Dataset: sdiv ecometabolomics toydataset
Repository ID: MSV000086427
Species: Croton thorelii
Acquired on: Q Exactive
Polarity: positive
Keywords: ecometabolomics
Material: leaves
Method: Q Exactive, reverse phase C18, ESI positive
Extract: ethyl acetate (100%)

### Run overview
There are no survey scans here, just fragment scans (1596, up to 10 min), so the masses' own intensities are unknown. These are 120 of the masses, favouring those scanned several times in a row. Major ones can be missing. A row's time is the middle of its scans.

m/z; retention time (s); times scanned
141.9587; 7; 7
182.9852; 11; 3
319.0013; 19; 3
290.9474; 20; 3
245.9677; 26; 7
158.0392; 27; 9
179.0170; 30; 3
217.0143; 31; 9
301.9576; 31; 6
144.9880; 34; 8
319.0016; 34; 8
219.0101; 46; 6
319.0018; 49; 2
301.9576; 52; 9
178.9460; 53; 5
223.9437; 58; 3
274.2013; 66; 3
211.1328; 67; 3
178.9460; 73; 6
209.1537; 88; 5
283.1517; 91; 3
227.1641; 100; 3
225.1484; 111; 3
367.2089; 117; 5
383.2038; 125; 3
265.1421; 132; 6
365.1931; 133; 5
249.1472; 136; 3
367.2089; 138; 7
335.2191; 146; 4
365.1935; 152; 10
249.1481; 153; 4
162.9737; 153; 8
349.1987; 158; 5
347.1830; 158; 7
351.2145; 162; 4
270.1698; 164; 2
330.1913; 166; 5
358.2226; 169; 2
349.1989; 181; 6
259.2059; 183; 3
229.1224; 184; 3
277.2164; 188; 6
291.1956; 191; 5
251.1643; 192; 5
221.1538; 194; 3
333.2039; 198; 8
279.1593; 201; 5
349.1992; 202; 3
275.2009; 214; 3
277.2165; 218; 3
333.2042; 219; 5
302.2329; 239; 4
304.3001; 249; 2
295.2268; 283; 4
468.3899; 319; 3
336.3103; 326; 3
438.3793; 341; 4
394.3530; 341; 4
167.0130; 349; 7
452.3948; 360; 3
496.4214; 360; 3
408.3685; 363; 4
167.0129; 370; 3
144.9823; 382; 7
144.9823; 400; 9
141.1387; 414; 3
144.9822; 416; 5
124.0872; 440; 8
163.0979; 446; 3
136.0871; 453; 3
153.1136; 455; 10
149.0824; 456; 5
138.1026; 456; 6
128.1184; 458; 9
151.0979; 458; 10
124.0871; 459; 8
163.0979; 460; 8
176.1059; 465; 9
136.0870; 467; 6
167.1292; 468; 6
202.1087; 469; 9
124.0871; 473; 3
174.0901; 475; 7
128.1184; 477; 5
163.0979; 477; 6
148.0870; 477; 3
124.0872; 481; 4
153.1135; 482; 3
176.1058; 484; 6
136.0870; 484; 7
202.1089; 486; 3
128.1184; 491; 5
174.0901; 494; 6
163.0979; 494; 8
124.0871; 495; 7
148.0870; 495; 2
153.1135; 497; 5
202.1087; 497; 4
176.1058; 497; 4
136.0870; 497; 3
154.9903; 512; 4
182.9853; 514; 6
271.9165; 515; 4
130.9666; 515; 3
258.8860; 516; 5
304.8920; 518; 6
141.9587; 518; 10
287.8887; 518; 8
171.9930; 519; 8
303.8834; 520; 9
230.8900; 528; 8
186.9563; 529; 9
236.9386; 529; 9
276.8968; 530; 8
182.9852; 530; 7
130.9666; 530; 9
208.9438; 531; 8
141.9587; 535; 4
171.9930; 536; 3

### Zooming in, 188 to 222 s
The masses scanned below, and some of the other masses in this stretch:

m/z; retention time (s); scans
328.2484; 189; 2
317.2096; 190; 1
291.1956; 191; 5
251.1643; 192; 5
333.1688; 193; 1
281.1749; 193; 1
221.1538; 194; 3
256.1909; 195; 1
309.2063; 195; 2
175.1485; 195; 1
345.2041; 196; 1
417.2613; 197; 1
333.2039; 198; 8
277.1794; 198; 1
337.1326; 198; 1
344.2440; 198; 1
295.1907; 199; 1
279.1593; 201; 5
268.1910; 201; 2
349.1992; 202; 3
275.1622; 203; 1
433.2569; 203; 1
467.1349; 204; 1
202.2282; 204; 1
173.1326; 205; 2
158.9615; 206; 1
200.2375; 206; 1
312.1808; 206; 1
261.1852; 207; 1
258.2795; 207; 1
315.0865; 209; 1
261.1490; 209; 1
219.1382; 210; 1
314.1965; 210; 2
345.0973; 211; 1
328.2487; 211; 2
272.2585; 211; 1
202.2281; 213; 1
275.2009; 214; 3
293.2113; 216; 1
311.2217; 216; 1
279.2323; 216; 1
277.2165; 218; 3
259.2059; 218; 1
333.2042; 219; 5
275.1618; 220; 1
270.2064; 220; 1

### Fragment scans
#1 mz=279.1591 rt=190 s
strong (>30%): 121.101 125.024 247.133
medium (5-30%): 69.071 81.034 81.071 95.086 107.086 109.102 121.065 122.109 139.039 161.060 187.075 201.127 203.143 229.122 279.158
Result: The ion is C16H23O4+.
Peaks:
- 279.158 = precursor
- 247.133 = C15H19O3+ (CH4O lost)
- 229.122 = C15H17O2+
- 203.143 = C14H19O+ (C2H4O3 lost)
- 201.127 = C14H17O+ (C2H6O3 lost)
- 161.060 = C10H9O2+ (C6H14O2 lost)
- 139.039 = C7H7O3+ (C9H16O lost)
- 125.024 = C6H5O3+ (C10H18O lost)
- 121.101 = C9H13+ (C7H10O4 lost)
- 121.065 = C8H9O+ (C8H14O3 lost)
- 109.102 = C8H13+ (C8H10O4 lost)
- 107.086 = C8H11+ (C8H12O4 lost)
- 95.086 = C7H11+ (C9H12O4 lost)
- 81.071 = C6H9+ (C10H14O4 lost)
- 81.034 = C5H5O+ (C11H18O3 lost)
- 69.071 = C5H9+

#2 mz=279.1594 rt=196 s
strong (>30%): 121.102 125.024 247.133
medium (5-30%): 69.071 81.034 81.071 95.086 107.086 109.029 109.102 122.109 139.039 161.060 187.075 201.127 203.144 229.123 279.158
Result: The ion is C16H23O4+.
Peaks:
- 279.158 = precursor
- 247.133 = C15H19O3+ (CH4O lost)
- 229.123 = C15H17O2+
- 203.144 = C14H19O+ (C2H4O3 lost)
- 201.127 = C14H17O+ (C2H6O3 lost)
- 161.060 = C10H9O2+ (C6H14O2 lost)
- 139.039 = C7H7O3+ (C9H16O lost)
- 125.024 = C6H5O3+ (C10H18O lost)
- 121.102 = C9H13+ (C7H10O4 lost)
- 109.102 = C8H13+ (C8H10O4 lost)
- 109.029 = C6H5O2+ (C10H18O2 lost)
- 107.086 = C8H11+ (C8H12O4 lost)
- 95.086 = C7H11+ (C9H12O4 lost)
- 81.071 = C6H9+ (C10H14O4 lost)
- 81.034 = C5H5O+ (C11H18O3 lost)
- 69.071 = C5H9+

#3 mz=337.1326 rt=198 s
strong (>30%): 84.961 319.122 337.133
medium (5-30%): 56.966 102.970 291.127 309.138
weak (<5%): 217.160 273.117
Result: Losses from the precursor: H2O to 319.122, CO to 309.138, CH2O2 to 291.127.

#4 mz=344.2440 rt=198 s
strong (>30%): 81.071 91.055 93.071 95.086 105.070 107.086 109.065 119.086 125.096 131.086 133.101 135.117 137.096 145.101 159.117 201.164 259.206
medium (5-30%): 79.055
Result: Ion formula probably C18H34NO5+.
Peaks:
- 201.164 = C15H21+
- 159.117 = C12H15+
- 145.101 = C11H13+
- 137.096 = C9H13O+
- 135.117 = C10H15+
- 133.101 = C10H13+
- 131.086 = C10H11+
- 125.096 = C8H13O+
- 119.086 = C9H11+
- 109.065 = C7H9O+
- 107.086 = C8H11+
- 105.070 = C8H9+
- 95.086 = C7H11+
- 93.071 = C7H9+
- 91.055 = C7H7+
- 81.071 = C6H9+
- 79.055 = C6H7+

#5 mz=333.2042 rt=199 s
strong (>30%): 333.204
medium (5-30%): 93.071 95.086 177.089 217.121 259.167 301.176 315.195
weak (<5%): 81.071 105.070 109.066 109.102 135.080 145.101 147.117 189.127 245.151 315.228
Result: Ion formula probably C18H30NaO4+.
Peaks:
- 333.204 = precursor
- 315.195 = C18H28NaO3+ (H2O lost)
- 259.167 = C15H24NaO2+ (C3H6O2 lost)
- 217.121 = C12H18NaO2+ (C6H12O2 lost)
- 189.127 = C13H17O+
- 177.089 = C9H14NaO2+ (C9H16O2 lost)
- 147.117 = C11H15+ (C7H15NaO4 lost)
- 145.101 = C11H13+
- 135.080 = C9H11O+ (C9H19NaO3 lost)
- 109.102 = C8H13+
- 109.066 = C7H9O+
- 105.070 = C8H9+
- 95.086 = C7H11+
- 93.071 = C7H9+
- 81.071 = C6H9+

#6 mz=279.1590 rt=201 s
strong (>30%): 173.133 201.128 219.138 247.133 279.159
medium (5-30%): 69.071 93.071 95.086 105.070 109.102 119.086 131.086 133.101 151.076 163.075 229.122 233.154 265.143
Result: The ion is C16H23O4+. A better scan would help confirm this.
Peaks:
- 279.159 = precursor
- 247.133 = C15H19O3+ (CH4O lost)
- 233.154 = C15H21O2+ (CH2O2 lost)
- 229.122 = C15H17O2+
- 219.138 = C14H19O2+ (C2H4O2 lost)
- 201.128 = C14H17O+ (C2H6O3 lost)
- 173.133 = C13H17+ (C3H6O4 lost)
- 163.075 = C10H11O2+ (C6H12O2 lost)
- 151.076 = C9H11O2+ (C7H12O2 lost)
- 133.101 = C10H13+ (C6H10O4 lost)
- 131.086 = C10H11+ (C6H12O4 lost)
- 119.086 = C9H11+ (C7H12O4 lost)
- 109.102 = C8H13+ (C8H10O4 lost)
- 105.070 = C8H9+ (C8H14O4 lost)
- 95.086 = C7H11+ (C9H12O4 lost)
- 93.071 = C7H9+ (C9H14O4 lost)
- 69.071 = C5H9+

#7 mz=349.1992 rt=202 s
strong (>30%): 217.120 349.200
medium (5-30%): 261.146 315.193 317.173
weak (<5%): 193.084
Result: C18H30NaO5+; most likely C18H30O5 as [M+Na]+. No structure assigned.
Peaks:
- 349.200 = precursor
- 317.173 = C17H26NaO4+ (CH4O lost)
- 217.120 = C12H18NaO2+ (C6H12O3 lost)
- 193.084 = C9H14NaO3+ (C9H16O2 lost)

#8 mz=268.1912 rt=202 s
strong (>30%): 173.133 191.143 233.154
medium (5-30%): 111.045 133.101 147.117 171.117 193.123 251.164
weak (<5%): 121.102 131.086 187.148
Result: The ion is C15H26NO3+.
Peaks:
- 251.164 = C15H23O3+ (NH3 lost)
- 233.154 = C15H21O2+ (H2O + NH3 lost)
- 193.123 = C12H17O2+ (C3H9NO lost)
- 191.143 = C13H19O+ (C2H7NO2 lost)
- 187.148 = C14H19+
- 173.133 = C13H17+
- 171.117 = C13H15+
- 147.117 = C11H15+ (C4H11NO3 lost)
- 133.101 = C10H13+ (C5H13NO3 lost)
- 131.086 = C10H11+
- 121.102 = C9H13+ (C6H13NO3 lost)
- 111.045 = C6H7O2+ (C9H19NO lost)

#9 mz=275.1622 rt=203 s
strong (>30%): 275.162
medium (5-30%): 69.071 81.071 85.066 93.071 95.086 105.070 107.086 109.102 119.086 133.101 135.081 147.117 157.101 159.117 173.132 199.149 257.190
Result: By mass alone: 147.117 C11H15+, 135.081 C9H11O+, 133.101 C10H13+, 119.086 C9H11+, 109.102 C8H13+, 107.086 C8H11+, 105.070 C8H9+, 95.086 C7H11+, 93.071 C7H9+, 85.066 C5H9O+, 81.071 C6H9+, 69.071 C5H9+.

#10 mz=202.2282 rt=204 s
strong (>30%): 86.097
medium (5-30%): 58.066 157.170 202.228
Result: The ion is C11H28N3+. Class: Organonitrogen compounds.
Chance of each structure for C11H27N3 [M+H]+:
- 2,6,10-Trimethyl-2,6,10-triazaundecane, CN(C)CCCN(C)CCCN(C)C (0.51)
- something else (0.49)
Peaks:
- 202.228 = precursor
- 157.170 = C9H21N2+ (C2H7N lost)
- 86.097 = C5H12N+ (C6H16N2 lost)
- 58.066 = C3H8N+ (C8H20N2 lost)

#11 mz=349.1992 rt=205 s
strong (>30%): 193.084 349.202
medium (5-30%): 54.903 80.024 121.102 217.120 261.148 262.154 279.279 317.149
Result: By mass alone: 121.102 C9H13+, 80.024 C3H2N3+.

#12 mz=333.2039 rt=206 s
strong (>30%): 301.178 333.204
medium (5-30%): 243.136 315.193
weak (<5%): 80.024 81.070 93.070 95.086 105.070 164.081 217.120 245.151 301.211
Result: Ion formula probably C18H30NaO4+.
Peaks:
- 333.204 = precursor
- 301.178 = C17H26NaO3+ (CH4O lost)
- 243.136 = C14H20NaO2+ (C4H10O2 lost)
- 217.120 = C12H18NaO2+ (C6H12O2 lost)
- 105.070 = C8H9+
- 95.086 = C7H11+
- 93.070 = C7H9+
- 81.070 = C6H9+

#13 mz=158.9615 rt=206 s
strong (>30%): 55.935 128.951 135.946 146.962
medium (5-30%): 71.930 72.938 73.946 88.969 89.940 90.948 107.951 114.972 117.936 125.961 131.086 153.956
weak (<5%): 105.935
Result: Reads as salt cluster ion.

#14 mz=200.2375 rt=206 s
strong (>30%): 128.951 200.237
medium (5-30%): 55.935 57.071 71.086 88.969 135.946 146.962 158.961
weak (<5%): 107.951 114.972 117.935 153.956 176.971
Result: Ion formula probably C13H30N+. This spectrum alone may not be enough to confirm it.

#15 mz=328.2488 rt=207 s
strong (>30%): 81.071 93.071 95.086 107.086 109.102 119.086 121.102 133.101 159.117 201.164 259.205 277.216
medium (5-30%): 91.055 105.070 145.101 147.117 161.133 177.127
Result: C18H34NO4+; most likely C18H30O4 as [M+NH4]+. No structure assigned.
Peaks:
- 201.164 = C15H21+
- 177.127 = C12H17O+
- 161.133 = C12H17+
- 159.117 = C12H15+
- 147.117 = C11H15+
- 145.101 = C11H13+
- 133.101 = C10H13+
- 121.102 = C9H13+
- 119.086 = C9H11+
- 109.102 = C8H13+
- 107.086 = C8H11+
- 105.070 = C8H9+
- 95.086 = C7H11+
- 93.071 = C7H9+
- 91.055 = C7H7+
- 81.071 = C6H9+

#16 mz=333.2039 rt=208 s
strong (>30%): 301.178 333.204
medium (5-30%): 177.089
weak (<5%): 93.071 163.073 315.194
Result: Ion formula probably C18H30NaO4+.
Chance of each structure for C18H30O4 [M+Na]+:
- CC=C(C)C=CCCCC1(OC)CC(C)C(CC(C)=O)OO1 (in silico) (0.14)
- CCC=C(C)C=CCCCC1(OC)CCC(C(C)C=O)OO1 (in silico) (0.03)
- something else (0.83)
Peaks:
- 333.204 = precursor
- 315.194 = C18H28NaO3+ (H2O lost)
- 301.178 = C17H26NaO3+ (CH4O lost)
- 177.089 = C9H14NaO2+ (C9H16O2 lost)
- 163.073 = C8H12NaO2+ (C10H18O2 lost)
- 93.071 = C7H9+

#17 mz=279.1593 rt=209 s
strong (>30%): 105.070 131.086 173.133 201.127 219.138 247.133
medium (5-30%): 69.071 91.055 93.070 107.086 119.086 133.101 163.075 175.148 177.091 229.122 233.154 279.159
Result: The ion is C16H23O4+. This ion alone may not settle the call.
Peaks:
- 279.159 = precursor
- 247.133 = C15H19O3+ (CH4O lost)
- 233.154 = C15H21O2+ (CH2O2 lost)
- 229.122 = C15H17O2+
- 219.138 = C14H19O2+ (C2H4O2 lost)
- 201.127 = C14H17O+ (C2H6O3 lost)
- 177.091 = C11H13O2+ (C5H10O2 lost)
- 175.148 = C13H19+ (C3H4O4 lost)
- 173.133 = C13H17+ (C3H6O4 lost)
- 163.075 = C10H11O2+ (C6H12O2 lost)
- 133.101 = C10H13+ (C6H10O4 lost)
- 131.086 = C10H11+ (C6H12O4 lost)
- 119.086 = C9H11+ (C7H12O4 lost)
- 107.086 = C8H11+ (C8H12O4 lost)
- 105.070 = C8H9+ (C8H14O4 lost)
- 93.070 = C7H9+ (C9H14O4 lost)
- 91.055 = C7H7+ (C9H16O4 lost)
- 69.071 = C5H9+

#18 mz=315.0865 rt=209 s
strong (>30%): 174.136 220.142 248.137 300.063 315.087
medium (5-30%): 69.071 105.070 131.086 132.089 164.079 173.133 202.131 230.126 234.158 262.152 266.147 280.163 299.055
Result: C17H15O6+; most likely C17H14O6 as [M+H]+. No structure assigned. Much of the strong signal is not assigned to this ion.

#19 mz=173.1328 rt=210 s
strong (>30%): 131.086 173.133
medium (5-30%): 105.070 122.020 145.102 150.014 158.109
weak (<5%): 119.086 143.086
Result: The ion is C13H17+.
Peaks:
- 173.133 = precursor
- 158.109 = C12H14+•
- 145.102 = C11H13+ (C2H4 lost)
- 143.086 = C11H11+ (C2H6 lost)
- 131.086 = C10H11+ (C3H6 lost)
- 119.086 = C9H11+ (C4H6 lost)
- 105.070 = C8H9+ (C5H8 lost)

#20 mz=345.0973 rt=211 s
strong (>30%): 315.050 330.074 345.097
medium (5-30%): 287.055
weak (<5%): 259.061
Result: Tentatively Pachypodol, COc1cc(O)c2c(=O)c(OC)c(-c3ccc(O)c(OC)c3)oc2c1 (C18H16O7, [M+H]+).
Chance of each structure for C18H16O7 [M+H]+:
- Pachypodol, COc1cc(O)c2c(=O)c(OC)c(-c3ccc(O)c(OC)c3)oc2c1 (0.51)
- Ayanin, COc1cc(O)c2c(=O)c(OC)c(-c3ccc(OC)c(O)c3)oc2c1 (0.11)
- something else (0.38)
Peaks:
- 345.097 = precursor
- 330.074 = C17H14O7+•
- 315.050 = C16H11O7+ (C2H6 lost)
- 287.055 = C15H11O6+ (C3H6O lost)
- 259.061 = C14H11O5+ (C4H6O2 lost)

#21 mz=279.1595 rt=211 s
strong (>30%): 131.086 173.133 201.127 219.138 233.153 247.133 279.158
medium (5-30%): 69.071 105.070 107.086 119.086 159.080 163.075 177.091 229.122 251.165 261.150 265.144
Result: The ion is C16H23O4+. This ion alone may not settle the call.
Peaks:
- 279.158 = precursor
- 265.144 = C15H21O4+ (CH2 lost)
- 261.150 = C16H21O3+ (H2O lost)
- 251.165 = C15H23O3+ (CO lost)
- 247.133 = C15H19O3+ (CH4O lost)
- 229.122 = C15H17O2+
- 219.138 = C14H19O2+ (C2H4O2 lost)
- 201.127 = C14H17O+ (C2H6O3 lost)
- 177.091 = C11H13O2+ (C5H10O2 lost)
- 173.133 = C13H17+ (C3H6O4 lost)
- 163.075 = C10H11O2+ (C6H12O2 lost)
- 159.080 = C11H11O+ (C5H12O3 lost)
- 131.086 = C10H11+ (C6H12O4 lost)
- 119.086 = C9H11+ (C7H12O4 lost)
- 107.086 = C8H11+ (C8H12O4 lost)
- 105.070 = C8H9+ (C8H14O4 lost)
- 69.071 = C5H9+

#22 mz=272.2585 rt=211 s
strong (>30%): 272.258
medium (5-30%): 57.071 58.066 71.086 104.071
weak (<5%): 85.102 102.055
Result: [M+H]+ of C16H33NO2; probably 2-(Dodecyldimethylammonio)acetate, CCCCCCCCCCCC[N+](C)(C)CC(=O)[O-] or a near isomer.
Peaks:
- 272.258 = precursor
- 104.071 = C4H10NO2+ (C12H24 lost)
- 102.055 = C4H8NO2+ (C12H26 lost)
- 85.102 = C6H13+ (C10H21NO2 lost)
- 71.086 = C5H11+
- 58.066 = C3H8N+
- 57.071 = C4H9+

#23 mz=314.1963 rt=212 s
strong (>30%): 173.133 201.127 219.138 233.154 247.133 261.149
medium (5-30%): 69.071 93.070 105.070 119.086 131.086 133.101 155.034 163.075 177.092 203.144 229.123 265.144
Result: C16H28NO5+; most likely C16H24O5 as [M+NH4]+. No structure assigned. Class: Prenol lipids.
Peaks:
- 265.144 = C15H21O4+
- 261.149 = C16H21O3+ (2 H2O + NH3 lost)
- 247.133 = C15H19O3+
- 233.154 = C15H21O2+
- 229.123 = C15H17O2+
- 219.138 = C14H19O2+
- 203.144 = C14H19O+
- 201.127 = C14H17O+
- 173.133 = C13H17+
- 163.075 = C10H11O2+
- 155.034 = C7H7O4+ (C9H21NO lost)
- 133.101 = C10H13+ (C6H15NO5 lost)
- 131.086 = C10H11+
- 119.086 = C9H11+ (C7H17NO5 lost)
- 105.070 = C8H9+
- 93.070 = C7H9+
- 69.071 = C5H9+

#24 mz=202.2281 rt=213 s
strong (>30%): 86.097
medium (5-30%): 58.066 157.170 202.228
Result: The ion is C11H28N3+. Class: Organonitrogen compounds.
Chance of each structure for C11H27N3 [M+H]+:
- 2,6,10-Trimethyl-2,6,10-triazaundecane, CN(C)CCCN(C)CCCN(C)C (0.51)
- something else (0.49)
Peaks:
- 202.228 = precursor
- 157.170 = C9H21N2+ (C2H7N lost)
- 86.097 = C5H12N+ (C6H16N2 lost)
- 58.066 = C3H8N+ (C8H20N2 lost)

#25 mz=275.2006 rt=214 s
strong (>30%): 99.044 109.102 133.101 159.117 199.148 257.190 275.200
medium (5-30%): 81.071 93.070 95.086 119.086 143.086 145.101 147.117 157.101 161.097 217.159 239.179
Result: The ion is C18H27O2+.
Peaks:
- 275.200 = precursor
- 257.190 = C18H25O+ (H2O lost)
- 217.159 = C15H21O+ (C3H6O lost)
- 161.097 = C11H13O+ (C7H14O lost)
- 159.117 = C12H15+ (C6H12O2 lost)
- 157.101 = C12H13+ (C6H14O2 lost)
- 147.117 = C11H15+ (C7H12O2 lost)
- 145.101 = C11H13+ (C7H14O2 lost)
- 143.086 = C11H11+ (C7H16O2 lost)
- 133.101 = C10H13+ (C8H14O2 lost)
- 119.086 = C9H11+ (C9H16O2 lost)
- 109.102 = C8H13+ (C10H14O2 lost)
- 99.044 = C5H7O2+ (C13H20 lost)
- 95.086 = C7H11+ (C11H16O2 lost)
- 93.070 = C7H9+ (C11H18O2 lost)
- 81.071 = C6H9+ (C12H18O2 lost)

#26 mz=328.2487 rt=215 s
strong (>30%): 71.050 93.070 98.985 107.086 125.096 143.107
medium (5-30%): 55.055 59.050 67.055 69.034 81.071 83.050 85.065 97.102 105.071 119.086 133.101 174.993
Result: C18H34NO4+; most likely C18H30O4 as [M+NH4]+. No structure assigned.
Peaks:
- 143.107 = C8H15O2+ (C10H19NO2 lost)
- 133.101 = C10H13+
- 125.096 = C8H13O+
- 119.086 = C9H11+
- 107.086 = C8H11+
- 105.071 = C8H9+
- 97.102 = C7H13+
- 93.070 = C7H9+
- 85.065 = C5H9O+
- 83.050 = C5H7O+
- 81.071 = C6H9+
- 71.050 = C4H7O+
- 69.034 = C4H5O+
- 67.055 = C5H7+
- 59.050 = C3H7O+
- 55.055 = C4H7+

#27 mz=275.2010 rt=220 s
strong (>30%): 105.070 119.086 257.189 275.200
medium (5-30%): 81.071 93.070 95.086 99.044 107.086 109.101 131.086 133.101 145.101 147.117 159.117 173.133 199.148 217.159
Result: The ion is C18H27O2+.
Peaks:
- 275.200 = precursor
- 217.159 = C15H21O+ (C3H6O lost)
- 199.148 = C15H19+ (C3H8O2 lost)
- 173.133 = C13H17+ (C5H10O2 lost)
- 159.117 = C12H15+ (C6H12O2 lost)
- 147.117 = C11H15+ (C7H12O2 lost)
- 145.101 = C11H13+ (C7H14O2 lost)
- 133.101 = C10H13+ (C8H14O2 lost)
- 131.086 = C10H11+ (C8H16O2 lost)
- 119.086 = C9H11+ (C9H16O2 lost)
- 109.101 = C8H13+ (C10H14O2 lost)
- 107.086 = C8H11+ (C10H16O2 lost)
- 105.070 = C8H9+ (C10H18O2 lost)
- 99.044 = C5H7O2+ (C13H20 lost)
- 95.086 = C7H11+ (C11H16O2 lost)
- 93.070 = C7H9+ (C11H18O2 lost)
- 81.071 = C6H9+ (C12H18O2 lost)

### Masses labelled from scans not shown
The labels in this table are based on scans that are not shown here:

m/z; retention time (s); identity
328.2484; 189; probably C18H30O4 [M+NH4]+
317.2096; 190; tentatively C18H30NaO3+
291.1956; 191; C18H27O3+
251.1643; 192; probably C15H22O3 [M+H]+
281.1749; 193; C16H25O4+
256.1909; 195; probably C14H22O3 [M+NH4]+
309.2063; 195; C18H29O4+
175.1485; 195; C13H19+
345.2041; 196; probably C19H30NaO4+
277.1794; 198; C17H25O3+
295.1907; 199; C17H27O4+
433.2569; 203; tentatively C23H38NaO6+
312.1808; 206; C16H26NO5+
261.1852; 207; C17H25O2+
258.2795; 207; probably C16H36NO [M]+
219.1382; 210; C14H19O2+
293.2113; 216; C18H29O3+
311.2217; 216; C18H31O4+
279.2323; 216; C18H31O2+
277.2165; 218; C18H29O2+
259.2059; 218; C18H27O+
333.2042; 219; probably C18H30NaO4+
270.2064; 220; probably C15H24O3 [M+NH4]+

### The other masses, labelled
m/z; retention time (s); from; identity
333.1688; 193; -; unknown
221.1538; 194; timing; probably [M+H-H2O]+ of the molecule that gives 256.1909 (C14H22O3)
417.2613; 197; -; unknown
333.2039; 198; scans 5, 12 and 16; tentatively C18H30NaO4+
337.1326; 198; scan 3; unknown
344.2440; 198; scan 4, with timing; probably [M+NH4]+ of the molecule that gives 349.1992 (C18H30O5)
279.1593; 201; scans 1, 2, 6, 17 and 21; C16H23O4+
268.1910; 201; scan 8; C15H26NO3+
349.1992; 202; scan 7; probably C18H30O5 [M+Na]+
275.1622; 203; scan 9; unknown
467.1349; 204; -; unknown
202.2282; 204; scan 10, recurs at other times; C11H28N3+ (perhaps background, or a peak's tail)
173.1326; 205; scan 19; C13H17+
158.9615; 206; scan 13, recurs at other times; probably a salt cluster ion (perhaps background, or a peak's tail)
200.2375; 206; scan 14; tentatively C13H30N+
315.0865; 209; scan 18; probably C17H14O6 [M+H]+ (the spectrum may be mixed)
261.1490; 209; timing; probably [M+H-2H2O]+ of the molecule that gives 314.1965 (C16H24O5)
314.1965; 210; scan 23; probably C16H24O5 [M+NH4]+
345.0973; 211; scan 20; tentatively Pachypodol, C18H16O7 [M+H]+
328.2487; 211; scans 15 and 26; probably C18H30O4 [M+NH4]+
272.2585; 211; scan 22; likely 2-(Dodecyldimethylammonio)acetate or an isomer, C16H33NO2 [M+H]+, usually a lab contaminant
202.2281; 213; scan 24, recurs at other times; C11H28N3+ (perhaps background, or a peak's tail)
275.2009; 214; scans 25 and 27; C18H27O2+
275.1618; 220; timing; probably [M+Na]+ of the molecule that gives 270.2064 (C15H24O3)

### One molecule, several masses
- At 195 s, 2 masses probably come from one molecule, C14H22O3: 256.1909 [M+NH4]+ and 221.1538 [M+H-H2O]+.
- At 202 s, 2 masses probably come from one molecule, C18H30O5: 349.1992 [M+Na]+ and 344.2440 [M+NH4]+.
- At 210 s, 2 masses probably come from one molecule, C16H24O5: 314.1965 [M+NH4]+ and 261.1490 [M+H-2H2O]+.
- At 220 s, 2 masses probably come from one molecule, C15H24O3: 270.2064 [M+NH4]+ and 275.1618 [M+Na]+.